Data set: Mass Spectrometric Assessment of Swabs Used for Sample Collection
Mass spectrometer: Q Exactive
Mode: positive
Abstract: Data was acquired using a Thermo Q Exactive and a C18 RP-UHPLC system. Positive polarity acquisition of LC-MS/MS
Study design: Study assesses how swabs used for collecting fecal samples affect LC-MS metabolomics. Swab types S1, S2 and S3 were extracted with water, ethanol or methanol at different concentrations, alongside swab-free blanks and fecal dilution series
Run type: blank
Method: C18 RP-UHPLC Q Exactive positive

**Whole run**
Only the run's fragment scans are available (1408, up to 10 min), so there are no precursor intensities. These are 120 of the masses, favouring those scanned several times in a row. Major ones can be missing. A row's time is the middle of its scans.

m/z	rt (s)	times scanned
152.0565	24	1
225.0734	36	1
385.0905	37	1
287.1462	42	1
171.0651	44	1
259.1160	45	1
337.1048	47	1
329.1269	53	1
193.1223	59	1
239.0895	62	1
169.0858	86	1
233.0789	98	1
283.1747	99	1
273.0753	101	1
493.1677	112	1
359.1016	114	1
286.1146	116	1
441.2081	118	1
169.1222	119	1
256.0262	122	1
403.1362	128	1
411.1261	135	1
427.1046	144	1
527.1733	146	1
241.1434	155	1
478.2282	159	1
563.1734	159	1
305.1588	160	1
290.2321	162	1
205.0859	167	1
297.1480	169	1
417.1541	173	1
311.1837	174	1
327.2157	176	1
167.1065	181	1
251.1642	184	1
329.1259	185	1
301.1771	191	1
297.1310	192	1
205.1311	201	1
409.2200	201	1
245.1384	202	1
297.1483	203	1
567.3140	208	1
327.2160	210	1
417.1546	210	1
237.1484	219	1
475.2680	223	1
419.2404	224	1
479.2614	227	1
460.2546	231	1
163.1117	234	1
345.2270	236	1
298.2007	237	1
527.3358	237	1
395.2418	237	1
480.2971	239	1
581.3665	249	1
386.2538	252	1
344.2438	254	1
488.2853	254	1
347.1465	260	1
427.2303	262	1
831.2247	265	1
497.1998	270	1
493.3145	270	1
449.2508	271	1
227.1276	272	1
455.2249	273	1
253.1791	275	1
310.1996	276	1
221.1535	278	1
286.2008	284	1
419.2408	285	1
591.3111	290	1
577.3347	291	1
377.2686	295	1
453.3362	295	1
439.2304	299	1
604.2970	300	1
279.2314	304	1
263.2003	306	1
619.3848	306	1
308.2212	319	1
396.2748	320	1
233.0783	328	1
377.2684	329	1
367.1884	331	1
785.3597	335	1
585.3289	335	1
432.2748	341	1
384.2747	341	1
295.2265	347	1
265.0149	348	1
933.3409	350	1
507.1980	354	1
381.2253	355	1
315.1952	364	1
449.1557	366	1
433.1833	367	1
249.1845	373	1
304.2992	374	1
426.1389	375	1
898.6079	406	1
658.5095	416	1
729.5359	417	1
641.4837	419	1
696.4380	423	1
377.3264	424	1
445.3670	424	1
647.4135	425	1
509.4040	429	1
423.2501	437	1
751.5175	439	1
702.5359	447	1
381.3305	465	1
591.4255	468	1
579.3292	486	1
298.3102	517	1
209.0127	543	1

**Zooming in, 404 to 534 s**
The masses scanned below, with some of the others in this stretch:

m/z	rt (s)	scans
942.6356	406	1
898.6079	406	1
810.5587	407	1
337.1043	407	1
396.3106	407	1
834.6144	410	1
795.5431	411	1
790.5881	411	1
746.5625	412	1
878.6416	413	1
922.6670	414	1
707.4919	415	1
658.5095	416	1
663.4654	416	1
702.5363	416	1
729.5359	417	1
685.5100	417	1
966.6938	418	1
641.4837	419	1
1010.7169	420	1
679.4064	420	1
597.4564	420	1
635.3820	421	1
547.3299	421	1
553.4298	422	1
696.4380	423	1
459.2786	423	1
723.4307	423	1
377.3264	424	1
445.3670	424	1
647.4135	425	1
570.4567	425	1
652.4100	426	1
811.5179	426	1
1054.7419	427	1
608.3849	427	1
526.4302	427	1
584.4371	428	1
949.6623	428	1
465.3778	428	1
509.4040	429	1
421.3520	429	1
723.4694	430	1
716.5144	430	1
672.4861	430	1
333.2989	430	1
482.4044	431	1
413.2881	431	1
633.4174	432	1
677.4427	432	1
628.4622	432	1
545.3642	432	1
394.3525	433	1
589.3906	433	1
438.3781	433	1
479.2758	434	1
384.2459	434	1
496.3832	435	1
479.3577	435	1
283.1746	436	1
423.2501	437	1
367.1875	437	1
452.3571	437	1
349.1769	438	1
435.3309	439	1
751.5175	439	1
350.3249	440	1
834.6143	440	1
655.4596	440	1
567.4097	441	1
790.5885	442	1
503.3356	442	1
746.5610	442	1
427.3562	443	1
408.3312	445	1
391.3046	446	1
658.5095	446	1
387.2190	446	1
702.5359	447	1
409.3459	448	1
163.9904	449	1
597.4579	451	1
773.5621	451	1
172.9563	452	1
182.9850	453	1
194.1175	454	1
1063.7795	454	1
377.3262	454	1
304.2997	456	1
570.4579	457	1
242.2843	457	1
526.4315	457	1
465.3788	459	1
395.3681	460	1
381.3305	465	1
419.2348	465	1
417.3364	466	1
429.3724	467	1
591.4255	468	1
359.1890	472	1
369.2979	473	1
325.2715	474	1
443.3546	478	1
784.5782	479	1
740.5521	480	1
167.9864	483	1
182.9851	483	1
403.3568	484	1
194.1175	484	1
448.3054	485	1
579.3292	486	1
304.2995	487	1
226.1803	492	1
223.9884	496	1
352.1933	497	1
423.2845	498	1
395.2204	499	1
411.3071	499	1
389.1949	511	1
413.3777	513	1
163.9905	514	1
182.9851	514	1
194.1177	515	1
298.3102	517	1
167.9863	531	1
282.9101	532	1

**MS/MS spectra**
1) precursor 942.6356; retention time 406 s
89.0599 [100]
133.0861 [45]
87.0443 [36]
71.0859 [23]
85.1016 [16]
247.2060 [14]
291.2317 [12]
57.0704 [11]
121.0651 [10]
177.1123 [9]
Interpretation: Tentatively CCCCCCCCCc1ccc(OCCOCCOCCOCCOCCOCCOCCOCCOCCOCCOCCOCCOCCOCCOCCOCCO)cc1 or a related isomer (C47H88O17, [M+NH4]+). (p = 0.52).
Annotated peaks:
  291.2317 C19H31O2+
  247.2060 C17H27O+
  177.1123 C8H17O4+
  133.0861 C6H13O3+
  121.0651 C8H9O+
  89.0599 C4H9O2+
  87.0443 C4H7O2+
  85.1016 C6H13+
  71.0859 C5H11+
  57.0704 C4H9+
Structure candidates for C47H88O17 [M+NH4]+, most likely first:
  0.37 CCCCCCCCCc1ccc(OCCOCCOCCOCCOCCOCCOCCOCCOCCOCCOCCOCCOCCOCCOCCOCCO)cc1
  0.07 CCCCCCC(C)(C)c1ccc(OCCOCCOCCOCCOCCOCCOCCOCCOCCOCCOCCOCCOCCOCCOCCOCCO)cc1
  0.06 CCCCCC(C)(CC)c1ccc(OCCOCCOCCOCCOCCOCCOCCOCCOCCOCCOCCOCCOCCOCCOCCOCCO)cc1
  0.06 CCCC(C)(CC(C)C)c1ccc(OCCOCCOCCOCCOCCOCCOCCOCCOCCOCCOCCOCCOCCOCCOCCOCCO)cc1
  0.44 other

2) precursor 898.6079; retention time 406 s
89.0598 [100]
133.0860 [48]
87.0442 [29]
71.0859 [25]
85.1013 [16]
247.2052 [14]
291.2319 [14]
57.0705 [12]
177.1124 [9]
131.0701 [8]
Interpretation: Tentatively CCCCCCCCCc1ccc(OCCOCCOCCOCCOCCOCCOCCOCCOCCOCCOCCOCCOCCOCCOCCO)cc1 or a related isomer (C45H84O16, [M+NH4]+). (p = 0.53). Likely class: Phenol ethers.
Annotated peaks:
  291.2319 C19H31O2+
  247.2052 C17H27O+
  177.1124 C8H17O4+
  133.0860 C6H13O3+
  131.0701 C6H11O3+
  89.0598 C4H9O2+
  87.0442 C4H7O2+
  85.1013 C6H13+
  71.0859 C5H11+
  57.0705 C4H9+
Structure candidates for C45H84O16 [M+NH4]+, most likely first:
  0.38 CCCCCCCCCc1ccc(OCCOCCOCCOCCOCCOCCOCCOCCOCCOCCOCCOCCOCCOCCOCCO)cc1
  0.06 CCCCCCCCCc1ccccc1OCCOCCOCCOCCOCCOCCOCCOCCOCCOCCOCCOCCOCCOCCOCCO
  0.04 CCC(C)CCC(CC)c1ccc(OCCOCCOCCOCCOCCOCCOCCOCCOCCOCCOCCOCCOCCOCCOCCO)cc1
  0.04 CCCCCCC(C)(C)c1ccc(OCCOCCOCCOCCOCCOCCOCCOCCOCCOCCOCCOCCOCCOCCOCCO)cc1
  0.03 CCCCCC(C)(CC)c1ccc(OCCOCCOCCOCCOCCOCCOCCOCCOCCOCCOCCOCCOCCOCCOCCO)cc1
  0.45 other

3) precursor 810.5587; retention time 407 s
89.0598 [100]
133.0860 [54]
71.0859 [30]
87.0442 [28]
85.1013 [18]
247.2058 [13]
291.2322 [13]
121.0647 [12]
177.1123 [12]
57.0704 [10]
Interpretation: Tentatively CCCCCCCCCc1ccc(OCCOCCOCCOCCOCCOCCOCCOCCOCCOCCOCCOCCOCCO)cc1 or a related isomer (C41H76O14, [M+NH4]+). (p = 0.52).
Annotated peaks:
  291.2322 C19H31O2+
  247.2058 C17H27O+
  177.1123 C8H17O4+
  133.0860 C6H13O3+
  121.0647 C8H9O+
  89.0598 C4H9O2+
  87.0442 C4H7O2+
  85.1013 C6H13+
  71.0859 C5H11+
  57.0704 C4H9+
Structure candidates for C41H76O14 [M+NH4]+, most likely first:
  0.23 CCCCCCCCCc1ccc(OCCOCCOCCOCCOCCOCCOCCOCCOCCOCCOCCOCCOCCO)cc1
  0.05 CCCCCCC(C)(C)c1ccc(OCCOCCOCCOCCOCCOCCOCCOCCOCCOCCOCCOCCOCCO)cc1
  0.05 CCC(C)CCC(CC)c1ccc(OCCOCCOCCOCCOCCOCCOCCOCCOCCOCCOCCOCCOCCO)cc1
  0.03 CCCCCC(C)(CC)c1ccc(OCCOCCOCCOCCOCCOCCOCCOCCOCCOCCOCCOCCOCCO)cc1
  0.64 other

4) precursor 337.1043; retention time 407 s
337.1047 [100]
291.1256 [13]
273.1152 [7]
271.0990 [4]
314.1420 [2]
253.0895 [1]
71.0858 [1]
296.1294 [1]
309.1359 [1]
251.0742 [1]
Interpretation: The ion is C18H18NaO5+. Another ion of the same compound would help confirm this.

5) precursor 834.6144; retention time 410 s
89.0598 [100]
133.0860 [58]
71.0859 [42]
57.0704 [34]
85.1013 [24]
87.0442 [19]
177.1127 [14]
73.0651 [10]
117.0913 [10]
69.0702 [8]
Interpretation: Likely formula C41H84O15 ([M+NH4]+, ion C41H88NO15+). (p = 0.83). Likely class: Organooxygen compounds.
Annotated peaks:
  177.1127 C8H17O4+
  133.0860 C6H13O3+
  117.0913 C6H13O2+
  89.0598 C4H9O2+
  87.0442 C4H7O2+
  85.1013 C6H13+
  73.0651 C4H9O+
  71.0859 C5H11+
  69.0702 C5H9+
  57.0704 C4H9+
Structure candidates for C41H84O15 [M+NH4]+, most likely first:
  0.28 CCCCCCCCCCCCCOCCOCCOCCOCCOCCOCCOCCOCCOCCOCCOCCOCCOCCOCCO
  0.06 CC(C)CCCCCCCCCCOCCOCCOCCOCCOCCOCCOCCOCCOCCOCCOCCOCCOCCOCCO
  0.66 other

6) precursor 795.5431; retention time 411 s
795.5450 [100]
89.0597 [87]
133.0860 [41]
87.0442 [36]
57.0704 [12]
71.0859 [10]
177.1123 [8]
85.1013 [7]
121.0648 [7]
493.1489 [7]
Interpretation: Likely formula C39H80O14 ([M+Na]+, ion C39H80NaO14+). (p = 0.83). Likely class: Organooxygen compounds. Another ion of the same compound would help confirm this.
Annotated peaks:
  795.5450 C39H80NaO14+ (precursor)
  177.1123 C8H17O4+
  133.0860 C6H13O3+
  121.0648 C8H9O+
  89.0597 C4H9O2+
  87.0442 C4H7O2+
  85.1013 C6H13+
  71.0859 C5H11+
  57.0704 C4H9+

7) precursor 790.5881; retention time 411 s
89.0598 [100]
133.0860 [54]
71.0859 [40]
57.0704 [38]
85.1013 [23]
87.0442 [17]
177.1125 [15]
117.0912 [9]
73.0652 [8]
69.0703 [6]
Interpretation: Elutes with scan 6, and the two masses fit one molecule, C39H80O14, as [M+Na]+ there and [M+NH4]+ here. So this ion is probably C39H84NO14+.
Annotated peaks:
  177.1125 C8H17O4+
  133.0860 C6H13O3+
  117.0912 C6H13O2+
  89.0598 C4H9O2+
  87.0442 C4H7O2+
  85.1013 C6H13+
  73.0652 C4H9O+
  71.0859 C5H11+
  69.0703 C5H9+
  57.0704 C4H9+
Structure candidates for C39H80O14 [M+NH4]+, most likely first:
  0.26 CCCCCCCCCCCCCOCCOCCOCCOCCOCCOCCOCCOCCOCCOCCOCCOCCOCCO
  0.05 CC(C)CCCCCCCCCCOCCOCCOCCOCCOCCOCCOCCOCCOCCOCCOCCOCCOCCO
  0.69 other

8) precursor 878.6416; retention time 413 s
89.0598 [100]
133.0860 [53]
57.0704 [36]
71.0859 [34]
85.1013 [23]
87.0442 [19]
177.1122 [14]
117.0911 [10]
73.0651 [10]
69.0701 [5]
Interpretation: Tentatively CCCCCCCCCCCCCOCCOCCOCCOCCOCCOCCOCCOCCOCCOCCOCCOCCOCCOCCOCCO or a related isomer (C43H88O16, [M+NH4]+). (p = 0.51). Likely class: Organooxygen compounds.
Annotated peaks:
  177.1122 C8H17O4+
  133.0860 C6H13O3+
  117.0911 C6H13O2+
  89.0598 C4H9O2+
  87.0442 C4H7O2+
  85.1013 C6H13+
  73.0651 C4H9O+
  71.0859 C5H11+
  69.0701 C5H9+
  57.0704 C4H9+
Structure candidates for C43H88O16 [M+NH4]+, most likely first:
  0.28 CCCCCCCCCCCCCOCCOCCOCCOCCOCCOCCOCCOCCOCCOCCOCCOCCOCCOCCOCCO
  0.07 CC(C)CCCCCCCCCCOCCOCCOCCOCCOCCOCCOCCOCCOCCOCCOCCOCCOCCOCCOCCO
  0.65 other

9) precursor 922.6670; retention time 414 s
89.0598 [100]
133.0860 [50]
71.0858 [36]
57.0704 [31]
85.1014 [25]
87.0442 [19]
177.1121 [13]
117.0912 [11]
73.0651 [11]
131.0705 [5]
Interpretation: Tentatively CCCCCCCCCCCCCOCCOCCOCCOCCOCCOCCOCCOCCOCCOCCOCCOCCOCCOCCOCCOCCO or a related isomer (C45H92O17, [M+NH4]+). (p = 0.51).
Annotated peaks:
  177.1121 C8H17O4+
  133.0860 C6H13O3+
  131.0705 C6H11O3+
  117.0912 C6H13O2+
  89.0598 C4H9O2+
  87.0442 C4H7O2+
  85.1014 C6H13+
  73.0651 C4H9O+
  71.0858 C5H11+
  57.0704 C4H9+
Structure candidates for C45H92O17 [M+NH4]+, most likely first:
  0.33 CCCCCCCCCCCCCOCCOCCOCCOCCOCCOCCOCCOCCOCCOCCOCCOCCOCCOCCOCCOCCO
  0.09 CC(C)CCCCCCCCCCOCCOCCOCCOCCOCCOCCOCCOCCOCCOCCOCCOCCOCCOCCOCCOCCO
  0.58 other

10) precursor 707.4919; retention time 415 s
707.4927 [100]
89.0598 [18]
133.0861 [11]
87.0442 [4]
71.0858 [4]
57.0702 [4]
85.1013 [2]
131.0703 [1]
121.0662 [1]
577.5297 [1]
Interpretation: Likely formula C35H72O12 ([M+Na]+, ion C35H72NaO12+). (p = 0.89). Likely class: Organooxygen compounds. Another ion of the same compound would help confirm this.
Annotated peaks:
  707.4927 C35H72NaO12+ (precursor)
  133.0861 C6H13O3+
  131.0703 C6H11O3+
  89.0598 C4H9O2+
  87.0442 C4H7O2+
  85.1013 C6H13+
  71.0858 C5H11+
  57.0702 C4H9+

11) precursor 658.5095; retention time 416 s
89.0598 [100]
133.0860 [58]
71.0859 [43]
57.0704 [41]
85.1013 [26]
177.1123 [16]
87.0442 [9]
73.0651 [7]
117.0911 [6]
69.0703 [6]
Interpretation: Tentatively C13-Alcohol-10-ethoxylate, CCCCCCCCCCCCCOCCOCCOCCOCCOCCOCCOCCOCCOCCOCCO or a related isomer (C33H68O11, [M+NH4]+). (p = 0.53). Likely class: Organooxygen compounds.
Annotated peaks:
  177.1123 C8H17O4+
  133.0860 C6H13O3+
  117.0911 C6H13O2+
  89.0598 C4H9O2+
  87.0442 C4H7O2+
  85.1013 C6H13+
  73.0651 C4H9O+
  71.0859 C5H11+
  69.0703 C5H9+
  57.0704 C4H9+
Structure candidates for C33H68O11 [M+NH4]+, most likely first:
  0.38 C13-Alcohol-10-ethoxylate, CCCCCCCCCCCCCOCCOCCOCCOCCOCCOCCOCCOCCOCCOCCO
  0.04 CC(C)CCCCCCCCCCOCCOCCOCCOCCOCCOCCOCCOCCOCCOCCO
  0.58 other

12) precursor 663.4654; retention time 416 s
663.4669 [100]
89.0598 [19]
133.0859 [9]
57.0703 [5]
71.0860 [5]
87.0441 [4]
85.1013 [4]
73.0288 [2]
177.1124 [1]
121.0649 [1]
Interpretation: Appears at about the same time as scan 11, and the two masses fit one molecule, C33H68O11, as [M+NH4]+ there and [M+Na]+ here. Tentatively C13-Alcohol-10-ethoxylate, CCCCCCCCCCCCCOCCOCCOCCOCCOCCOCCOCCOCCOCCOCCO or a related isomer (C33H68O11, [M+Na]+). (p = 0.52). Likely class: Organooxygen compounds. Another ion of the same compound would help confirm this.
Annotated peaks:
  663.4669 C33H68NaO11+ (precursor)
  177.1124 C8H17O4+
  133.0859 C6H13O3+
  121.0649 C8H9O+
  89.0598 C4H9O2+
  87.0441 C4H7O2+
  85.1013 C6H13+
  73.0288 C3H5O2+
  71.0860 C5H11+
  57.0703 C4H9+

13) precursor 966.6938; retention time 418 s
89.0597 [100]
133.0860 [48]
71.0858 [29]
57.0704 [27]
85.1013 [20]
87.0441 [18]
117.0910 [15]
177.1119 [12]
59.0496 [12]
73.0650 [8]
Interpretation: Tentatively CCCCCCCCCCCCCOCCOCCOCCOCCOCCOCCOCCOCCOCCOCCOCCOCCOCCOCCOCCOCCOCCO or a related isomer (C47H96O18, [M+NH4]+). (p = 0.51).
Annotated peaks:
  177.1119 C8H17O4+
  133.0860 C6H13O3+
  117.0910 C6H13O2+
  89.0597 C4H9O2+
  87.0441 C4H7O2+
  85.1013 C6H13+
  73.0650 C4H9O+
  71.0858 C5H11+
  59.0496 C3H7O+
  57.0704 C4H9+
Structure candidates for C47H96O18 [M+NH4]+, most likely first:
  0.28 CCCCCCCCCCCCCOCCOCCOCCOCCOCCOCCOCCOCCOCCOCCOCCOCCOCCOCCOCCOCCOCCO
  0.15 CC(C)CCCCCCCCCCOCCOCCOCCOCCOCCOCCOCCOCCOCCOCCOCCOCCOCCOCCOCCOCCOCCO
  0.57 other

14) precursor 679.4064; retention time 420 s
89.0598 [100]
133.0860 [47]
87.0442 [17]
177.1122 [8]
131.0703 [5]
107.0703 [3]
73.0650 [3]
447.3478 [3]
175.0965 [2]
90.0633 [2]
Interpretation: The ion is C30H63O16+. (p = 0.98). Likely class: Organooxygen compounds.
Annotated peaks:
  177.1122 C8H17O4+
  133.0860 C6H13O3+
  131.0703 C6H11O3+
  89.0598 C4H9O2+
  87.0442 C4H7O2+

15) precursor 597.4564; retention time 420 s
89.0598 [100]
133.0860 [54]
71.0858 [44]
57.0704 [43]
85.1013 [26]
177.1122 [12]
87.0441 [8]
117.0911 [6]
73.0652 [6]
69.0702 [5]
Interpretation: Likely formula C31H64O10 ([M+H]+, ion C31H65O10+). (p = 0.99). Likely class: Organooxygen compounds.
Annotated peaks:
  177.1122 C8H17O4+
  133.0860 C6H13O3+
  117.0911 C6H13O2+
  89.0598 C4H9O2+
  87.0441 C4H7O2+
  85.1013 C6H13+
  73.0652 C4H9O+
  71.0858 C5H11+
  69.0702 C5H9+
  57.0704 C4H9+
Structure candidates for C31H64O10 [M+H]+, most likely first:
  0.29 CCCCCCCCCCCCCOCCOCCOCCOCCOCCOCCOCCOCCOCCO
  0.06 CC(C)CCCCCCCCCCOCCOCCOCCOCCOCCOCCOCCOCCOCCO
  0.03 CCCCCCCCCCC(C)COCCOCCOCCOCCOCCOCCOCCOCCOCCO
  0.62 other

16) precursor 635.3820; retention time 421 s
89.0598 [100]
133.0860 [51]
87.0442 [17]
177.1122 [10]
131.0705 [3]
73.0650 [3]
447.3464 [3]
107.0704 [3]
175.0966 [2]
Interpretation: Likely HO-PEG14-OH, OCCOCCOCCOCCOCCOCCOCCOCCOCCOCCOCCOCCOCCOCCO or a close isomer (C28H58O15, [M+H]+). (p = 0.81). Likely class: Organooxygen compounds.
Annotated peaks:
  177.1122 C8H17O4+
  133.0860 C6H13O3+
  89.0598 C4H9O2+
  87.0442 C4H7O2+
Structure candidates for C28H58O15 [M+H]+, most likely first:
  0.42 HO-PEG14-OH, OCCOCCOCCOCCOCCOCCOCCOCCOCCOCCOCCOCCOCCOCCO
  0.58 other

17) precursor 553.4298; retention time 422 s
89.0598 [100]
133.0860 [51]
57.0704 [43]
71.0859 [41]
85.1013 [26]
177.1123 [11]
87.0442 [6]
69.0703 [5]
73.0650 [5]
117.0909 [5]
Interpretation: Likely formula C29H60O9 ([M+H]+, ion C29H61O9+). (p = 0.99). Likely class: Organooxygen compounds.
Annotated peaks:
  177.1123 C8H17O4+
  133.0860 C6H13O3+
  117.0909 C6H13O2+
  89.0598 C4H9O2+
  87.0442 C4H7O2+
  85.1013 C6H13+
  73.0650 C4H9O+
  71.0859 C5H11+
  69.0703 C5H9+
  57.0704 C4H9+
Structure candidates for C29H60O9 [M+H]+, most likely first:
  0.27 CCCCCCCCCCCCCOCCOCCOCCOCCOCCOCCOCCOCCO
  0.03 CCCCCCC(C)CCCCCOCCOCCOCCOCCOCCOCCOCCOCCO (in silico)
  0.70 other

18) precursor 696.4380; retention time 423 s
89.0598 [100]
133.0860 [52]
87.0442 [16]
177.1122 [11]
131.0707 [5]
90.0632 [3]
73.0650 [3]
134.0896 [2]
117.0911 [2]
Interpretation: HO-PEG15-OH, OCCOCCOCCOCCOCCOCCOCCOCCOCCOCCOCCOCCOCCOCCOCCO or a close isomer (C30H62O16, [M+NH4]+). (p = 0.92). Likely class: Organooxygen compounds.
Annotated peaks:
  177.1122 C8H17O4+
  133.0860 C6H13O3+
  131.0707 C6H11O3+
  89.0598 C4H9O2+
  87.0442 C4H7O2+
Structure candidates for C30H62O16 [M+NH4]+, most likely first:
  0.45 HO-PEG15-OH, OCCOCCOCCOCCOCCOCCOCCOCCOCCOCCOCCOCCOCCOCCOCCO
  0.55 other

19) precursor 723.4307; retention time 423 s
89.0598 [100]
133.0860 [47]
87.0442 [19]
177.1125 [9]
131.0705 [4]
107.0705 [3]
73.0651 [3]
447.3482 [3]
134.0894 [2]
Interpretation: Best ion formula, uncertain: C34H68KO13+. Another ion of the same compound would help confirm this. (p = 0.57).
Annotated peaks:
  177.1125 C8H17O4+
  133.0860 C6H13O3+
  131.0705 C6H11O3+
  89.0598 C4H9O2+
  87.0442 C4H7O2+

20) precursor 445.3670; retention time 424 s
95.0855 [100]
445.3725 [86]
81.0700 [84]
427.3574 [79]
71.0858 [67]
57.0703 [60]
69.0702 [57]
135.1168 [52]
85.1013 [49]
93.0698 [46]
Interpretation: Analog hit: cholestan-6-oxo-3,5-diol (LMST01010126) | CC(C)CCCC(C)C1CCC2C3CC(=O)C4(O)CC(O)CCC4(C)C3CCC12C | [M+H-H2O]+ | delta +44.0262 | +C2H4O. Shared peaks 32, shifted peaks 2. That gives C29H49O3+. The link is tentative.
Annotated peaks:
  445.3725 C29H49O3+ (precursor)
  427.3574 C29H47O2+ (loss of H2O)
  135.1168 C10H15+
  95.0855 C7H11+
  93.0698 C7H9+
  81.0700 C6H9+
  71.0858 C5H11+
  69.0702 C5H9+
  57.0703 C4H9+

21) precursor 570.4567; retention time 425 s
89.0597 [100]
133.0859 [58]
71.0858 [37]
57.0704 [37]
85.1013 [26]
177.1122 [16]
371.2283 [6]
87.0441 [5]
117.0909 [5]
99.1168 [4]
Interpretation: Comes out with scan 17, and the two masses fit one molecule, C29H60O9, as [M+H]+ there and [M+NH4]+ here. Tentatively CCCCCCCCCCCCCOCCOCCOCCOCCOCCOCCOCCOCCO or a related isomer (C29H60O9, [M+NH4]+). (p = 0.52). Likely class: Organooxygen compounds.
Annotated peaks:
  371.2283 C16H35O9+
  177.1122 C8H17O4+
  133.0859 C6H13O3+
  117.0909 C6H13O2+
  99.1168 C7H15+
  89.0597 C4H9O2+
  87.0441 C4H7O2+
  85.1013 C6H13+
  71.0858 C5H11+
  57.0704 C4H9+
Structure candidates for C29H60O9 [M+NH4]+, most likely first:
  0.41 CCCCCCCCCCCCCOCCOCCOCCOCCOCCOCCOCCOCCO
  0.10 CC(C)CCCCCCCCCCOCCOCCOCCOCCOCCOCCOCCOCCO
  0.49 other

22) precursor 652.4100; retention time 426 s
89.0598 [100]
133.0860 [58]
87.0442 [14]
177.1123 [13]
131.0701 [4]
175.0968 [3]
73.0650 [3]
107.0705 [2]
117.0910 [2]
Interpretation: Elutes with scan 16, and together they fit one molecule, C28H58O15, as [M+H]+ there and [M+NH4]+ here. Formula C28H58O15, ion [M+NH4]+. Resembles HO-PEG14-OH (C(COCCOCCOCCO)OCCOCCOCCOCCOCCOCCOCCOCCOCCOCCO) but not peak for peak; possibly an isomer.
Annotated peaks:
  177.1123 C8H17O4+
  175.0968 C8H15O4+
  133.0860 C6H13O3+
  131.0701 C6H11O3+
  117.0910 C6H13O2+
  89.0598 C4H9O2+
  87.0442 C4H7O2+
  73.0650 C4H9O+

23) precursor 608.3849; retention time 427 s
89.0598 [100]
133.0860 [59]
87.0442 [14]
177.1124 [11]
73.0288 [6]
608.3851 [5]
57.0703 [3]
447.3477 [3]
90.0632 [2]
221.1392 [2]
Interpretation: Formula C26H54O14, ion [M+NH4]+. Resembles HO-PEG13-OH (OCCOCCOCCOCCOCCOCCOCCOCCOCCOCCOCCOCCOCCO) but not peak for peak; possibly an isomer.
Annotated peaks:
  608.3851 C26H58NO14+ (precursor)
  221.1392 C10H21O5+
  177.1124 C8H17O4+
  133.0860 C6H13O3+
  89.0598 C4H9O2+
  87.0442 C4H7O2+

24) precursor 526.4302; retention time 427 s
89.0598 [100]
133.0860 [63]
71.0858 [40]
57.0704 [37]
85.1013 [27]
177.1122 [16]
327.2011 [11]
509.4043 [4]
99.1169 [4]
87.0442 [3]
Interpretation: Tentatively CCCCCCCCCCCCCOCCOCCOCCOCCOCCOCCOCCO or a related isomer (C27H56O8, [M+NH4]+). (p = 0.69). Likely class: Organooxygen compounds.
Annotated peaks:
  509.4043 C27H57O8+ (loss of NH3)
  327.2011 C14H31O8+
  99.1169 C7H15+
  85.1013 C6H13+
  71.0858 C5H11+
  57.0704 C4H9+

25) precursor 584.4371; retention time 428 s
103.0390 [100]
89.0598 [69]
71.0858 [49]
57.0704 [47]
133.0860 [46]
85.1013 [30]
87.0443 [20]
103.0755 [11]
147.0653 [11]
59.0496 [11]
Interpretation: Likely formula C29H58O10 ([M+NH4]+, ion C29H62NO10+). (p = 1.00). Likely class: Carboxylic acids and derivatives.
Annotated peaks:
  147.0653 C6H11O4+
  133.0860 C6H13O3+
  103.0755 C5H11O2+
  103.0390 C4H7O3+
  89.0598 C4H9O2+
  87.0443 C4H7O2+
  85.1013 C6H13+
  71.0858 C5H11+
  59.0496 C3H7O+
  57.0704 C4H9+
Structure candidates for C29H58O10 [M+NH4]+, most likely first:
  0.50 CCCCCCCCCCCCCOCCOCCOCCOCCOCCOCCOCCOCC(=O)O
  0.50 other

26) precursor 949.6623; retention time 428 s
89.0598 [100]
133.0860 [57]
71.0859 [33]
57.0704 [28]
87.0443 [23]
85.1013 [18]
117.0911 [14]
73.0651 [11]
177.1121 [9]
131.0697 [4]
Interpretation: The ion is C47H97O18+. (p = 0.95).
Annotated peaks:
  177.1121 C8H17O4+
  133.0860 C6H13O3+
  117.0911 C6H13O2+
  89.0598 C4H9O2+
  87.0443 C4H7O2+
  85.1013 C6H13+
  73.0651 C4H9O+
  71.0859 C5H11+
  57.0704 C4H9+

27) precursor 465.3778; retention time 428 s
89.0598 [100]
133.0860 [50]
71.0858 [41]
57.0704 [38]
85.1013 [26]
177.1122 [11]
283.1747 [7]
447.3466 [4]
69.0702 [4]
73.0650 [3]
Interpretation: Likely formula C25H52O7 ([M+H]+, ion C25H53O7+). (p = 0.97). Likely class: Organooxygen compounds.
Annotated peaks:
  283.1747 C12H27O7+
  85.1013 C6H13+
  71.0858 C5H11+
  69.0702 C5H9+
  57.0704 C4H9+

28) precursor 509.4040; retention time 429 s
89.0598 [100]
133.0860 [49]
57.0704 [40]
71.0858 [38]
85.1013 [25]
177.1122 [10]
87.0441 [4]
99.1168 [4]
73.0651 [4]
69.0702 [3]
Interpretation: Comes out with scan 24, and the two masses fit one molecule, C27H56O8, as [M+NH4]+ there and [M+H]+ here. So this ion is probably C27H57O8+.
Annotated peaks:
  85.1013 C6H13+
  71.0858 C5H11+
  57.0704 C4H9+

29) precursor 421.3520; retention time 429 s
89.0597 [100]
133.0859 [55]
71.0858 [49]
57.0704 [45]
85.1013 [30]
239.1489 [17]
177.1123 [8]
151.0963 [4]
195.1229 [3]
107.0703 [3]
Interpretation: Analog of Laureth-5 (CCCCCCCCCCCCOCCOCCOCCOCCOCCO); mass difference +14.0157, +CH2. (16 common, 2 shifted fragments) So [M+H]+ of C23H48O6. Most simply one more CH2 (methylated form or homolog), position undetermined. The formula is firmer than the structure.
Annotated peaks:
  239.1489 C10H23O6+
  195.1229 C8H19O5+
  151.0963 C6H15O4+
  85.1013 C6H13+
  71.0858 C5H11+
  57.0704 C4H9+

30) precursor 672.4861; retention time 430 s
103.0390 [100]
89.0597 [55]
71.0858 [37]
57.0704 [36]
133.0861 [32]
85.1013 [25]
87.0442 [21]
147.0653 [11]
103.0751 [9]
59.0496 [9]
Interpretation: Tentatively CCCCCCCCCCCCCOCCOCCOCCOCCOCCOCCOCCOCCOCCOCC(=O)O or a related isomer (C33H66O12, [M+NH4]+). (p = 0.53). Likely class: Carboxylic acids and derivatives.
Annotated peaks:
  147.0653 C6H11O4+
  133.0861 C6H13O3+
  103.0751 C5H11O2+
  103.0390 C4H7O3+
  89.0597 C4H9O2+
  87.0442 C4H7O2+
  85.1013 C6H13+
  71.0858 C5H11+
  59.0496 C3H7O+
  57.0704 C4H9+

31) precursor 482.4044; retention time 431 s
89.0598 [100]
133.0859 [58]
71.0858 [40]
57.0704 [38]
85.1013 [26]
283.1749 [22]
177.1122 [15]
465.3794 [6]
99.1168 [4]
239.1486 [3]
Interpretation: Elutes with scan 27, and together they fit one molecule, C25H52O7, as [M+H]+ there and [M+NH4]+ here. The ion is then C25H56NO7+.
Annotated peaks:
  465.3794 C25H53O7+ (loss of NH3)
  283.1749 C12H27O7+
  85.1013 C6H13+
  71.0858 C5H11+
  57.0704 C4H9+

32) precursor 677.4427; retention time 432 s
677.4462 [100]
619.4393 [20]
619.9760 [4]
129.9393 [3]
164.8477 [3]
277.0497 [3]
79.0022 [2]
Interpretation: Elutes with scan 30, and together they fit one molecule, C33H66O12, as [M+NH4]+ there and [M+Na]+ here. The ion is then C33H66NaO12+.

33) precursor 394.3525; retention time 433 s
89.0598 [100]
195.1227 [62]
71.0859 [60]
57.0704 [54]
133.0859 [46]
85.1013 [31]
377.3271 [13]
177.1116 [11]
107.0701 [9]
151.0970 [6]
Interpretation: Likely formula C21H44O5 ([M+NH4]+, ion C21H48NO5+). (p = 0.99). Likely class: Organooxygen compounds.
Annotated peaks:
  377.3271 C21H45O5+ (loss of NH3)
  195.1227 C8H19O5+
  151.0970 C6H15O4+
  107.0701 C4H11O3+
  85.1013 C6H13+
  71.0859 C5H11+
  57.0704 C4H9+

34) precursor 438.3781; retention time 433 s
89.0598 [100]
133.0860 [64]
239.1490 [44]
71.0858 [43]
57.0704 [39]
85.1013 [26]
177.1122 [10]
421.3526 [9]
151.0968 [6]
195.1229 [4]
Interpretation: Elutes with scan 29, and the two masses fit one molecule, C23H48O6, as [M+H]+ there and [M+NH4]+ here. So this ion is probably C23H52NO6+.
Annotated peaks:
  421.3526 C23H49O6+ (loss of NH3)
  239.1490 C10H23O6+
  195.1229 C8H19O5+
  151.0968 C6H15O4+
  85.1013 C6H13+
  71.0858 C5H11+
  57.0704 C4H9+

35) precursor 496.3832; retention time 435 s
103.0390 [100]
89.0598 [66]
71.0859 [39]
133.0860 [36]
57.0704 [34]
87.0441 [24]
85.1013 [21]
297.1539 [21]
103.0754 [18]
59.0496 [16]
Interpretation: Tentatively CCCCCCCCCCCCCOCCOCCOCCOCCOCCOCC(=O)O or a related isomer (C25H50O8, [M+NH4]+). (p = 0.60). Likely class: Carboxylic acids and derivatives.
Annotated peaks:
  297.1539 C12H25O8+
  133.0860 C6H13O3+
  103.0754 C5H11O2+
  103.0390 C4H7O3+
  89.0598 C4H9O2+
  87.0441 C4H7O2+
  85.1013 C6H13+
  71.0859 C5H11+
  59.0496 C3H7O+
  57.0704 C4H9+

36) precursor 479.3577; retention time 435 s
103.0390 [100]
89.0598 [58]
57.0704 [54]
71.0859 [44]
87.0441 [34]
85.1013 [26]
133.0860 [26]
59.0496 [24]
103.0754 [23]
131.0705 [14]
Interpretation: Appears at about the same time as scan 35, and together they fit one molecule, C25H50O8, as [M+NH4]+ there and [M+H]+ here. That would make the ion C25H51O8+.
Annotated peaks:
  133.0860 C6H13O3+
  131.0705 C6H11O3+
  103.0754 C5H11O2+
  103.0390 C4H7O3+
  89.0598 C4H9O2+
  87.0441 C4H7O2+
  85.1013 C6H13+
  71.0859 C5H11+
  59.0496 C3H7O+
  57.0704 C4H9+
Structure candidates for C25H50O8 [M+H]+, most likely first:
  0.10 CCCCCCCCCCCCCOCCOCCOCCOCCOCCOCC(=O)O
  0.04 CCCCCCCCCCCCCOC(=O)COCCOCCOCCOCCOCCO (in silico)
  0.86 other

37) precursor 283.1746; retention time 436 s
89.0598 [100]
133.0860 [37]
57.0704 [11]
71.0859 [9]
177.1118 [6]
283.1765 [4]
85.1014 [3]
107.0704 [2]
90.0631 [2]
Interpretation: [M+H]+ of Hexaethylene glycol (C12H26O7); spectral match. OCCOCCOCCOCCOCCOCCO No standard was run, so an isomer is possible. Belongs to Organic oxygen compounds / Organooxygen compounds.
Annotated peaks:
  283.1765 C12H27O7+ (precursor)
  177.1118 C8H17O4+ (*CCOCCOCCOCCO)
  133.0860 C6H13O3+ (*CCOCCOCCO)
  89.0598 C4H9O2+ (*CCOCCO)

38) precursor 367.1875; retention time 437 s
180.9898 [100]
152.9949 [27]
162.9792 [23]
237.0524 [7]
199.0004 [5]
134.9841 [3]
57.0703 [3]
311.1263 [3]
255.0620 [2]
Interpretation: Likely formula C16H31O7P ([M+H]+, ion C16H32O7P+). (p = 0.94). Likely class: Organic phosphonic acids and derivatives.
Annotated peaks:
  237.0524 C8H14O6P+
  199.0004 C4H8O7P+
  180.9898 C4H6O6P+
  162.9792 C4H4O5P+
  152.9949 C3H6O5P+
Structure candidates for C16H31O7P [M+H]+, most likely first:
  0.07 CCCCOC(=O)CC(C(=O)O)P(=O)(OCCCC)OCCCC (in silico)
  0.05 CCCCOC(=O)CC(C(=O)OCCCC)P(=O)(OCC)OCC (in silico)
  0.88 other

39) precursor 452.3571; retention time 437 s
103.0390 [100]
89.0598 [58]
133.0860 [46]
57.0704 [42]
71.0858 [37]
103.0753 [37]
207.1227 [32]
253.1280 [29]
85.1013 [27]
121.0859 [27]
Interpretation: Likely formula C23H46O7 ([M+NH4]+, ion C23H50NO7+). (p = 0.99). Likely class: Carboxylic acids and derivatives.
Annotated peaks:
  253.1280 C10H21O7+
  207.1227 C9H19O5+
  133.0860 C6H13O3+
  103.0753 C5H11O2+
  103.0390 C4H7O3+
  89.0598 C4H9O2+
  85.1013 C6H13+
  71.0858 C5H11+
  57.0704 C4H9+

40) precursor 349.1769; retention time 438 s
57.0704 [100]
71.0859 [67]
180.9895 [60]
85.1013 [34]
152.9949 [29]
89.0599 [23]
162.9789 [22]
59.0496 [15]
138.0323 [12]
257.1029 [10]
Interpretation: The ion is C16H30O6P+. Another ion of the same compound would help confirm this. (p = 0.91).
Annotated peaks:
  180.9895 C4H6O6P+
  162.9789 C4H4O5P+
  152.9949 C3H6O5P+
  89.0599 C4H9O2+
  85.1013 C6H13+
  71.0859 C5H11+
  59.0496 C3H7O+
  57.0704 C4H9+

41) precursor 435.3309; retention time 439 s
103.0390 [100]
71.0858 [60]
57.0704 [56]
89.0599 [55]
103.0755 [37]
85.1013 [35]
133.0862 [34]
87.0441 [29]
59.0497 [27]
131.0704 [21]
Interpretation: Appears at about the same time as scan 39, and the two masses fit one molecule, C23H46O7, as [M+NH4]+ there and [M+H]+ here. The ion is then C23H47O7+.
Annotated peaks:
  133.0862 C6H13O3+
  131.0704 C6H11O3+
  103.0755 C5H11O2+
  103.0390 C4H7O3+
  89.0599 C4H9O2+
  87.0441 C4H7O2+
  85.1013 C6H13+
  71.0858 C5H11+
  59.0497 C3H7O+
  57.0704 C4H9+
Structure candidates for C23H46O7 [M+H]+, most likely first:
  0.26 CCCCCCCCCCCCCOC(=O)COCCOCCOCCOCCO
  0.07 CCCCCCCCCCCCCOCCOCCOCCOCCOCC(=O)O
  0.67 other

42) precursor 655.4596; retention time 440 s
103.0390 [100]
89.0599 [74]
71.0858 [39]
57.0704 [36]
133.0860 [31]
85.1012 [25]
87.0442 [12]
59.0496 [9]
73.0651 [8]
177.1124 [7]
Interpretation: Likely formula C33H66O12 ([M+H]+, ion C33H67O12+). (p = 0.98). Likely class: Carboxylic acids and derivatives.
Annotated peaks:
  177.1124 C8H17O4+
  133.0860 C6H13O3+
  103.0390 C4H7O3+
  89.0599 C4H9O2+
  87.0442 C4H7O2+
  85.1012 C6H13+
  73.0651 C4H9O+
  71.0858 C5H11+
  59.0496 C3H7O+
  57.0704 C4H9+
Structure candidates for C33H66O12 [M+H]+, most likely first:
  0.18 CCCCCCCCCCCCCOCCOCCOCCOCCOCCOCCOCCOCCOCCOCC(=O)O
  0.82 other

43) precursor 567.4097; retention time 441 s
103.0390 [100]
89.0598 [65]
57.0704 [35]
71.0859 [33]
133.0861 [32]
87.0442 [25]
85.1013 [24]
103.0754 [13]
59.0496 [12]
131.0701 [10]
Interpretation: Likely formula C29H58O10 ([M+H]+, ion C29H59O10+). (p = 0.98). Likely class: Carboxylic acids and derivatives.
Annotated peaks:
  133.0861 C6H13O3+
  131.0701 C6H11O3+
  103.0754 C5H11O2+
  103.0390 C4H7O3+
  89.0598 C4H9O2+
  87.0442 C4H7O2+
  85.1013 C6H13+
  71.0859 C5H11+
  59.0496 C3H7O+
  57.0704 C4H9+

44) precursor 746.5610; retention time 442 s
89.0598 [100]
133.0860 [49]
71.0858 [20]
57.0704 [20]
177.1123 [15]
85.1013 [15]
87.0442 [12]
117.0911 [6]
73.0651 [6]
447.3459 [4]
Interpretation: Likely formula C37H76O13 ([M+NH4]+, ion C37H80NO13+). (p = 0.97). Likely class: Organooxygen compounds.
Annotated peaks:
  177.1123 C8H17O4+
  133.0860 C6H13O3+
  117.0911 C6H13O2+
  89.0598 C4H9O2+
  87.0442 C4H7O2+
  85.1013 C6H13+
  73.0651 C4H9O+
  71.0858 C5H11+
  57.0704 C4H9+

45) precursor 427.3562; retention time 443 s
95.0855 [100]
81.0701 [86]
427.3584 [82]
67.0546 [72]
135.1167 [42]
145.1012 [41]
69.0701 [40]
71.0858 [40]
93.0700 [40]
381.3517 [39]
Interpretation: The ion is C29H47O2+. (p = 0.97).
Annotated peaks:
  427.3584 C29H47O2+ (precursor)
  381.3517 C28H45+ (loss of CH2O2)
  145.1012 C11H13+
  135.1167 C10H15+
  95.0855 C7H11+
  93.0700 C7H9+
  81.0701 C6H9+
  71.0858 C5H11+
  69.0701 C5H9+
  67.0546 C5H7+

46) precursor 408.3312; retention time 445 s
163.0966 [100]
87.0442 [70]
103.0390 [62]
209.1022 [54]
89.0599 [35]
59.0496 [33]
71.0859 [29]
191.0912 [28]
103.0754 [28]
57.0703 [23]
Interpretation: Likely formula C21H42O6 ([M+NH4]+, ion C21H46NO6+). (p = 0.98). Likely class: Carboxylic acids and derivatives.
Annotated peaks:
  209.1022 C8H17O6+
  191.0912 C8H15O5+
  163.0966 C7H15O4+
  103.0754 C5H11O2+
  103.0390 C4H7O3+
  87.0442 C4H7O2+
  71.0859 C5H11+
  59.0496 C3H7O+
  57.0703 C4H9+

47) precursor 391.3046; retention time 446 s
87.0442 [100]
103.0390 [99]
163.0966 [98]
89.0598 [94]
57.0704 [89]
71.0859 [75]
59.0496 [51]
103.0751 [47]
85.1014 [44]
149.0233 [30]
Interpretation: Elutes with scan 46, and together they fit one molecule, C21H42O6, as [M+NH4]+ there and [M+H]+ here. So this ion is probably C21H43O6+.
Annotated peaks:
  163.0966 C7H15O4+
  103.0751 C5H11O2+
  103.0390 C4H7O3+
  87.0442 C4H7O2+
  85.1014 C6H13+
  71.0859 C5H11+
  59.0496 C3H7O+
  57.0704 C4H9+
Structure candidates for C21H42O6 [M+H]+, most likely first:
  0.18 2-[2-[2-(2-tridecoxyethoxy)ethoxy]ethoxy]acetic acid, CCCCCCCCCCCCCOCCOCCOCCOCC(=O)O
  0.09 tridecyl 2-[2-[2-(2-hydroxyethoxy)ethoxy]ethoxy]acetate, CCCCCCCCCCCCCOC(=O)COCCOCCOCCO
  0.73 other

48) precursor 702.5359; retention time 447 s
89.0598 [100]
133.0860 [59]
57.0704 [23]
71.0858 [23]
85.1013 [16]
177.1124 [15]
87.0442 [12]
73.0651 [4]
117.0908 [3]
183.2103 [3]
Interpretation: Likely formula C35H72O12 ([M+NH4]+, ion C35H76NO12+). (p = 0.95). Likely class: Organooxygen compounds.
Annotated peaks:
  177.1124 C8H17O4+
  133.0860 C6H13O3+
  89.0598 C4H9O2+
  87.0442 C4H7O2+
  85.1013 C6H13+
  71.0858 C5H11+
  57.0704 C4H9+

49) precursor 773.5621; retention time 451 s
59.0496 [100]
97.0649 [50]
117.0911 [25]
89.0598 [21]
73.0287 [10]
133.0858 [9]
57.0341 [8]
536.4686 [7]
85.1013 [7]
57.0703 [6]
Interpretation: [M+H]+ of C39H80O14; best candidate, uncertain: CC(O)COC(C)COC(C)COC(C)COC(C)COC(C)COC(C)COC(C)COC(C)COC(C)COC(C)COC(C)COC(C)CO. (p = 0.58). Likely class: Organooxygen compounds.
Annotated peaks:
  133.0858 C6H13O3+
  117.0911 C6H13O2+
  97.0649 C6H9O+
  89.0598 C4H9O2+
  85.1013 C6H13+
  73.0287 C3H5O2+
  59.0496 C3H7O+
  57.0703 C4H9+
  57.0341 C3H5O+
Structure candidates for C39H80O14 [M+H]+, most likely first:
  0.58 CC(O)COC(C)COC(C)COC(C)COC(C)COC(C)COC(C)COC(C)COC(C)COC(C)COC(C)COC(C)COC(C)CO
  0.42 other

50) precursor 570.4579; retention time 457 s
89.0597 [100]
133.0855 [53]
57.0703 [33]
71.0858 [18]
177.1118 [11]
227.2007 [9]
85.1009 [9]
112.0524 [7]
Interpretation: Likely formula C29H60O9 ([M+NH4]+, ion C29H64NO9+). (p = 0.99). Likely class: Organooxygen compounds.
Annotated peaks:
  227.2007 C14H27O2+
  177.1118 C8H17O4+
  133.0855 C6H13O3+
  89.0597 C4H9O2+
  85.1009 C6H13+
  71.0858 C5H11+
  57.0703 C4H9+
Structure candidates for C29H60O9 [M+NH4]+, most likely first:
  0.54 CCCCCCCCCCCCCOCCOCCOCCOCCOCCOCCOCCOCCO
  0.05 CC(C)CCCCCCCCCCOCCOCCOCCOCCOCCOCCOCCOCCO
  0.04 CCCCCCCCCCCC(C)OCCOCCOCCOCCOCCOCCOCCOCCO
  0.37 other

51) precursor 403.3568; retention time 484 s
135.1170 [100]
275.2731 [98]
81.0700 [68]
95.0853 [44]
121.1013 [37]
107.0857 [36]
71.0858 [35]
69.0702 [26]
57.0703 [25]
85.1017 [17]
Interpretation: The ion is C27H47O2+. (p = 0.98).
Annotated peaks:
  275.2731 C20H35+
  135.1170 C10H15+
  107.0857 C8H11+
  95.0853 C7H11+
  85.1017 C6H13+
  81.0700 C6H9+
  71.0858 C5H11+
  69.0702 C5H9+
  57.0703 C4H9+

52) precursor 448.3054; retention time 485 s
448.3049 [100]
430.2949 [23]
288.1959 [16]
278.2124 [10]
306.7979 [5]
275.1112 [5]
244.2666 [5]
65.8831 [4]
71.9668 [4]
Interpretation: The ion is C26H42NO5+. (p = 0.97).
Annotated peaks:
  448.3049 C26H42NO5+ (precursor)
  430.2949 C26H40NO4+ (loss of H2O)
  288.1959 C18H26NO2+
  278.2124 C17H28NO2+
Structure candidates for C26H41NO5 [M+H]+, most likely first:
  0.11 7-oxo-glycolithocholate, CC(CCC(=O)NCC(=O)O)C1CCC2C3C(=O)CC4CC(O)CCC4(C)C3CCC12C
  0.89 other

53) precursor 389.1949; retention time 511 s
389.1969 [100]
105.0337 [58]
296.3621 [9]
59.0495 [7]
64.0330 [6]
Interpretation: Likely formula C22H28O6 ([M+H]+, ion C22H29O6+). (p = 0.73).
Annotated peaks:
  389.1969 C22H29O6+ (precursor)
  105.0337 C7H5O+
  59.0495 C3H7O+
Structure candidates for C22H28O6 [M+H]+, most likely first:
  0.10 CC(C)OCCOCc1ccc(OCC(CO)OC(=O)c2ccccc2)cc1 (in silico)
  0.90 other

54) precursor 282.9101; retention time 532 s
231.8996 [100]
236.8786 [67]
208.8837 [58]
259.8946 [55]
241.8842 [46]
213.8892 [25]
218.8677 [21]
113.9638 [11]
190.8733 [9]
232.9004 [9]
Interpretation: Reads as inorganic or metal-containing ion. (p = 0.80)

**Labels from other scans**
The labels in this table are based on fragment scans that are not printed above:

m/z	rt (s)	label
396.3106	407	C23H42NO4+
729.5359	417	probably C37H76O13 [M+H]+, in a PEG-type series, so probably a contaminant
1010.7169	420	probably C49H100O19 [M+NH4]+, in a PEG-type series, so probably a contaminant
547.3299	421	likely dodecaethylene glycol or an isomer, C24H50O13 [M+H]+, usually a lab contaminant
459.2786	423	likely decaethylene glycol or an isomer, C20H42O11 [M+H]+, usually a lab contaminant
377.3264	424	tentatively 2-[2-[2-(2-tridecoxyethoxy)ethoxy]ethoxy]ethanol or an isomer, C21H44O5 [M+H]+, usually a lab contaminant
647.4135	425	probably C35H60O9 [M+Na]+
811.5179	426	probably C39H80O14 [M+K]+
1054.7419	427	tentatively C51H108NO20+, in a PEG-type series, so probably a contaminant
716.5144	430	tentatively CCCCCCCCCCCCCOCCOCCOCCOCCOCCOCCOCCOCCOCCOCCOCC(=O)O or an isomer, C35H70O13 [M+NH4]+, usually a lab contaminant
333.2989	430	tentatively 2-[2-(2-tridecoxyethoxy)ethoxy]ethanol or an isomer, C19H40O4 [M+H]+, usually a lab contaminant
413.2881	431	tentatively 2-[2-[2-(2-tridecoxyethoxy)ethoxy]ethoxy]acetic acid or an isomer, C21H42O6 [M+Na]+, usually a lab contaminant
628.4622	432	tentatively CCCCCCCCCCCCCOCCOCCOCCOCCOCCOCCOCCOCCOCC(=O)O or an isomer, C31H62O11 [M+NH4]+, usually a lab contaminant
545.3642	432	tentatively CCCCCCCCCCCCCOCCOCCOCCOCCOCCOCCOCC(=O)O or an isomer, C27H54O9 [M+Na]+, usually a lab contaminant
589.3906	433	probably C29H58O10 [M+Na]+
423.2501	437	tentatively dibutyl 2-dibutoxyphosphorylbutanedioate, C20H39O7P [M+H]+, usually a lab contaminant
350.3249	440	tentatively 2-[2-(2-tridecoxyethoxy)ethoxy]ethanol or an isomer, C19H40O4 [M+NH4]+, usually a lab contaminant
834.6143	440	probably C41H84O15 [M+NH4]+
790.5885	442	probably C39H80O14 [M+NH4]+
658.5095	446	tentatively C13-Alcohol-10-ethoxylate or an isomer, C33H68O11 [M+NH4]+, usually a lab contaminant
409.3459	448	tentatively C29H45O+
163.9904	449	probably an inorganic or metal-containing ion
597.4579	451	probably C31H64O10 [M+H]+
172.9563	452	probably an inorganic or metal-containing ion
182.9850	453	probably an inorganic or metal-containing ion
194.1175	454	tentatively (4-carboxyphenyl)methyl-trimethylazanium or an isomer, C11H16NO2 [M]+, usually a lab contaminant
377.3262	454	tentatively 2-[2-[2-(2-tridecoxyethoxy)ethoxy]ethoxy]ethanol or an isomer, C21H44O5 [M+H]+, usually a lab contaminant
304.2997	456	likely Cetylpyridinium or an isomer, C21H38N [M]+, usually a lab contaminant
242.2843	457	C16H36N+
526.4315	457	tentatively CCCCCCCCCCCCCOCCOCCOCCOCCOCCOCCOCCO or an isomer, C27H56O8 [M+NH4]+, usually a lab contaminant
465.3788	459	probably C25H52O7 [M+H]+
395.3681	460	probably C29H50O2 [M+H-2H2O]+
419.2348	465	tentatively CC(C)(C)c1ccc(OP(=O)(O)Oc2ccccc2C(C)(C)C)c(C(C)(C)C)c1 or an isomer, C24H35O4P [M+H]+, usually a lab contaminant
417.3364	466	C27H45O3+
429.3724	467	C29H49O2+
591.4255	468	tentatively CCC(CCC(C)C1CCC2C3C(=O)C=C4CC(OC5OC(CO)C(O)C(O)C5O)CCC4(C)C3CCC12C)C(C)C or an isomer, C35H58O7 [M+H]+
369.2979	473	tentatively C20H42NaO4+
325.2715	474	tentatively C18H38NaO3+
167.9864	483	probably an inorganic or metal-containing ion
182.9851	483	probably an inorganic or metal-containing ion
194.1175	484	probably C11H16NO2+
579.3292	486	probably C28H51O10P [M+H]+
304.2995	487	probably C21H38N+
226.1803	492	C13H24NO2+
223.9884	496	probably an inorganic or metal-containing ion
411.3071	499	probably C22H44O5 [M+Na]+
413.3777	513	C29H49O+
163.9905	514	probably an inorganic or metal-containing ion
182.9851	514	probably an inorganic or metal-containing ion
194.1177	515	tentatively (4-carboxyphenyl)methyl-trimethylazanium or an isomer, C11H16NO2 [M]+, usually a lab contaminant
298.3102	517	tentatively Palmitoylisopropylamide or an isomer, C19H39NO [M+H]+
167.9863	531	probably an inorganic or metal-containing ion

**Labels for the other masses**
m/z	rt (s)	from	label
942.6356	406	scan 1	tentatively CCCCCCCCCc1ccc(OCCOCCOCCOCCOCCOCCOCCOCCOCCOCCOCCOCCOCCOCCOCCOCCO)cc1 or an isomer, C47H88O17 [M+NH4]+, usually a lab contaminant
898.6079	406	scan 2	tentatively CCCCCCCCCc1ccc(OCCOCCOCCOCCOCCOCCOCCOCCOCCOCCOCCOCCOCCOCCOCCO)cc1 or an isomer, C45H84O16 [M+NH4]+, usually a lab contaminant
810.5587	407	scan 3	tentatively CCCCCCCCCc1ccc(OCCOCCOCCOCCOCCOCCOCCOCCOCCOCCOCCOCCOCCO)cc1 or an isomer, C41H76O14 [M+NH4]+, usually a lab contaminant
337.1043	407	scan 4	probably C18H18NaO5+
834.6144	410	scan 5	probably C41H84O15 [M+NH4]+, in a PEG-type series, so probably a contaminant
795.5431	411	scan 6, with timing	probably [M+Na]+ of the molecule that gives 790.5881 (C39H80O14), in a PEG-type series, so probably a contaminant
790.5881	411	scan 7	probably C39H80O14 [M+NH4]+, in a PEG-type series, so probably a contaminant
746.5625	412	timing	probably [M+NH4]+ of the molecule that gives 729.5359 (C37H76O13), in a PEG-type series, so probably a contaminant
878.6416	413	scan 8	tentatively CCCCCCCCCCCCCOCCOCCOCCOCCOCCOCCOCCOCCOCCOCCOCCOCCOCCOCCOCCO or an isomer, C43H88O16 [M+NH4]+, usually a lab contaminant
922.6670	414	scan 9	tentatively CCCCCCCCCCCCCOCCOCCOCCOCCOCCOCCOCCOCCOCCOCCOCCOCCOCCOCCOCCOCCO or an isomer, C45H92O17 [M+NH4]+, usually a lab contaminant
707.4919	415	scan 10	probably C35H72O12 [M+Na]+
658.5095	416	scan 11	tentatively C13-Alcohol-10-ethoxylate or an isomer, C33H68O11 [M+NH4]+, usually a lab contaminant
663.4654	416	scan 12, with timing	probably [M+Na]+ of the molecule that gives 658.5095 (tentatively C13-Alcohol-10-ethoxylate or an isomer), usually a lab contaminant
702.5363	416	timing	probably [M+NH4]+ of the molecule that gives 707.4919 (C35H72O12)
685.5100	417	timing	probably [M+H]+ of the molecule that gives 707.4919 (C35H72O12)
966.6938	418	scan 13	tentatively CCCCCCCCCCCCCOCCOCCOCCOCCOCCOCCOCCOCCOCCOCCOCCOCCOCCOCCOCCOCCOCCO or an isomer, C47H96O18 [M+NH4]+, usually a lab contaminant
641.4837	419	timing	probably [M+H]+ of the molecule that gives 658.5095 (tentatively C13-Alcohol-10-ethoxylate or an isomer), usually a lab contaminant
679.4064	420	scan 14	C30H63O16+, in a PEG-type series, so probably a contaminant
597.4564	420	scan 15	probably C31H64O10 [M+H]+, in a PEG-type series, so probably a contaminant
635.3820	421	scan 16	likely HO-PEG14-OH or an isomer, C28H58O15 [M+H]+, usually a lab contaminant
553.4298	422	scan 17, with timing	probably [M+H]+ of the molecule that gives 570.4567 (tentatively CCCCCCCCCCCCCOCCOCCOCCOCCOCCOCCOCCOCCO or an isomer), usually a lab contaminant
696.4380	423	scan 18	HO-PEG15-OH or an isomer, C30H62O16 [M+NH4]+, usually a lab contaminant
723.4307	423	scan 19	tentatively C34H68KO13+, in a PEG-type series, so probably a contaminant
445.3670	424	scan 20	C29H49O3+
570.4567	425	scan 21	tentatively CCCCCCCCCCCCCOCCOCCOCCOCCOCCOCCOCCOCCO or an isomer, C29H60O9 [M+NH4]+, usually a lab contaminant
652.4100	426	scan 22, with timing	probably [M+NH4]+ of the molecule that gives 635.3820 (likely HO-PEG14-OH or an isomer), usually a lab contaminant
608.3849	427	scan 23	tentatively HO-PEG13-OH or an isomer, C26H54O14 [M+NH4]+, usually a lab contaminant
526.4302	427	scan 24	tentatively CCCCCCCCCCCCCOCCOCCOCCOCCOCCOCCOCCO or an isomer, C27H56O8 [M+NH4]+, usually a lab contaminant
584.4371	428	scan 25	probably C29H58O10 [M+NH4]+, in a PEG-type series, so probably a contaminant
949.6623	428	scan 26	C47H97O18+
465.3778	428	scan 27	probably C25H52O7 [M+H]+, in a PEG-type series, so probably a contaminant
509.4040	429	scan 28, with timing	probably [M+H]+ of the molecule that gives 526.4302 (tentatively CCCCCCCCCCCCCOCCOCCOCCOCCOCCOCCOCCO or an isomer), usually a lab contaminant
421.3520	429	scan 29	probably C23H48O6 [M+H]+, in a PEG-type series, so probably a contaminant
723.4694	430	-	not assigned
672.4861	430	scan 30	tentatively CCCCCCCCCCCCCOCCOCCOCCOCCOCCOCCOCCOCCOCCOCC(=O)O or an isomer, C33H66O12 [M+NH4]+, usually a lab contaminant
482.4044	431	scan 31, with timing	probably [M+NH4]+ of the molecule that gives 465.3778 (C25H52O7), in a PEG-type series, so probably a contaminant
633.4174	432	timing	probably [M+Na]+ of the molecule that gives 628.4622 (C31H62O11), usually a lab contaminant
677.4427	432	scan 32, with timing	probably [M+Na]+ of the molecule that gives 672.4861 (C33H66O12), usually a lab contaminant
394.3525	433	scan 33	probably C21H44O5 [M+NH4]+, in a PEG-type series, so probably a contaminant
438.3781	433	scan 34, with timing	probably [M+NH4]+ of the molecule that gives 421.3520 (C23H48O6), in a PEG-type series, so probably a contaminant
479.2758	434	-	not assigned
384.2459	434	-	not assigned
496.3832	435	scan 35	tentatively CCCCCCCCCCCCCOCCOCCOCCOCCOCCOCC(=O)O or an isomer, C25H50O8 [M+NH4]+, usually a lab contaminant
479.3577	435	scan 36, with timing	probably [M+H]+ of the molecule that gives 496.3832 (tentatively CCCCCCCCCCCCCOCCOCCOCCOCCOCCOCC(=O)O or an isomer), usually a lab contaminant
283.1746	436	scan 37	putatively Hexaethylene glycol, C12H26O7 [M+H]+, usually a lab contaminant
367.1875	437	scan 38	probably C16H31O7P [M+H]+
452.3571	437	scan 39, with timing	probably [M+NH4]+ of the molecule that gives 435.3309 (C23H46O7)
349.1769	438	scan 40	probably C16H30O6P+
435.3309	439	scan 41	probably C23H46O7 [M+H]+
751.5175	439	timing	probably [M+Na]+ of the molecule that gives 746.5610 (C37H76O13)
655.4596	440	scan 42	probably C33H66O12 [M+H]+
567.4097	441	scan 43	probably C29H58O10 [M+H]+
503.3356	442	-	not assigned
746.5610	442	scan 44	probably C37H76O13 [M+NH4]+
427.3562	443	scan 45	C29H47O2+
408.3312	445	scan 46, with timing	probably [M+NH4]+ of the molecule that gives 391.3046 (C21H42O6)
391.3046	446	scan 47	probably C21H42O6 [M+H]+
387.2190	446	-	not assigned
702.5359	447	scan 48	probably C35H72O12 [M+NH4]+
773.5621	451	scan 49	tentatively CC(O)COC(C)COC(C)COC(C)COC(C)COC(C)COC(C)COC(C)COC(C)COC(C)COC(C)COC(C)COC(C)CO, C39H80O14 [M+H]+, usually a lab contaminant
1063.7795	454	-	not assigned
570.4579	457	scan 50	probably C29H60O9 [M+NH4]+
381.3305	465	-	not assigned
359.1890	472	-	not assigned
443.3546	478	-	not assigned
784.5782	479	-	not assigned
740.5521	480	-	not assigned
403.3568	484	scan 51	C27H47O2+
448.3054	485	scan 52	C26H42NO5+
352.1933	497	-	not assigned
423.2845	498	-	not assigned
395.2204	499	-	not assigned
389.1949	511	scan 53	probably C22H28O6 [M+H]+
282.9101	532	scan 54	probably an inorganic or metal-containing ion

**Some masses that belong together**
- At 411 s, 2 masses probably come from one molecule, C39H80O14, in a PEG-type series, so probably a contaminant: 790.5881 [M+NH4]+ and 795.5431 [M+Na]+.
- At 415 s, 3 masses probably come from one molecule, C35H72O12: 707.4919 [M+Na]+, 685.5100 [M+H]+ and 702.5363 [M+NH4]+.
- At 416 s, 3 masses probably come from one molecule, tentatively C13-Alcohol-10-ethoxylate or an isomer (C33H68O11), usually a lab contaminant: 658.5095 [M+NH4]+, 641.4837 [M+H]+ and 663.4654 [M+Na]+.
- At 417 s, 2 masses probably come from one molecule, C37H76O13, in a PEG-type series, so probably a contaminant: 729.5359 [M+H]+ and 746.5625 [M+NH4]+.
- At 421 s, 2 masses probably come from one molecule, likely HO-PEG14-OH or an isomer (C28H58O15), usually a lab contaminant: 635.3820 [M+H]+ and 652.4100 [M+NH4]+.
- At 425 s, 2 masses probably come from one molecule, tentatively CCCCCCCCCCCCCOCCOCCOCCOCCOCCOCCOCCOCCO or an isomer (C29H60O9), usually a lab contaminant: 570.4567 [M+NH4]+ and 553.4298 [M+H]+.
- At 427 s, 2 masses probably come from one molecule, tentatively CCCCCCCCCCCCCOCCOCCOCCOCCOCCOCCOCCO or an isomer (C27H56O8), usually a lab contaminant: 526.4302 [M+NH4]+ and 509.4040 [M+H]+.
- At 428 s, 2 masses probably come from one molecule, C25H52O7, in a PEG-type series, so probably a contaminant: 465.3778 [M+H]+ and 482.4044 [M+NH4]+.
- At 429 s, 2 masses probably come from one molecule, C23H48O6, in a PEG-type series, so probably a contaminant: 421.3520 [M+H]+ and 438.3781 [M+NH4]+.
- At 430 s, 2 masses probably come from one molecule, tentatively CCCCCCCCCCCCCOCCOCCOCCOCCOCCOCCOCCOCCOCCOCC(=O)O or an isomer (C33H66O12), usually a lab contaminant: 672.4861 [M+NH4]+ and 677.4427 [M+Na]+.
- At 432 s, 2 masses probably come from one molecule, tentatively CCCCCCCCCCCCCOCCOCCOCCOCCOCCOCCOCCOCCOCC(=O)O or an isomer (C31H62O11), usually a lab contaminant: 628.4622 [M+NH4]+ and 633.4174 [M+Na]+.
- At 435 s, 2 masses probably come from one molecule, tentatively CCCCCCCCCCCCCOCCOCCOCCOCCOCCOCC(=O)O or an isomer (C25H50O8), usually a lab contaminant: 496.3832 [M+NH4]+ and 479.3577 [M+H]+.
- At 439 s, 2 masses probably come from one molecule, C23H46O7: 435.3309 [M+H]+ and 452.3571 [M+NH4]+.
- At 442 s, 2 masses probably come from one molecule, C37H76O13: 746.5610 [M+NH4]+ and 751.5175 [M+Na]+.
- At 446 s, 2 masses probably come from one molecule, C21H42O6: 391.3046 [M+H]+ and 408.3312 [M+NH4]+.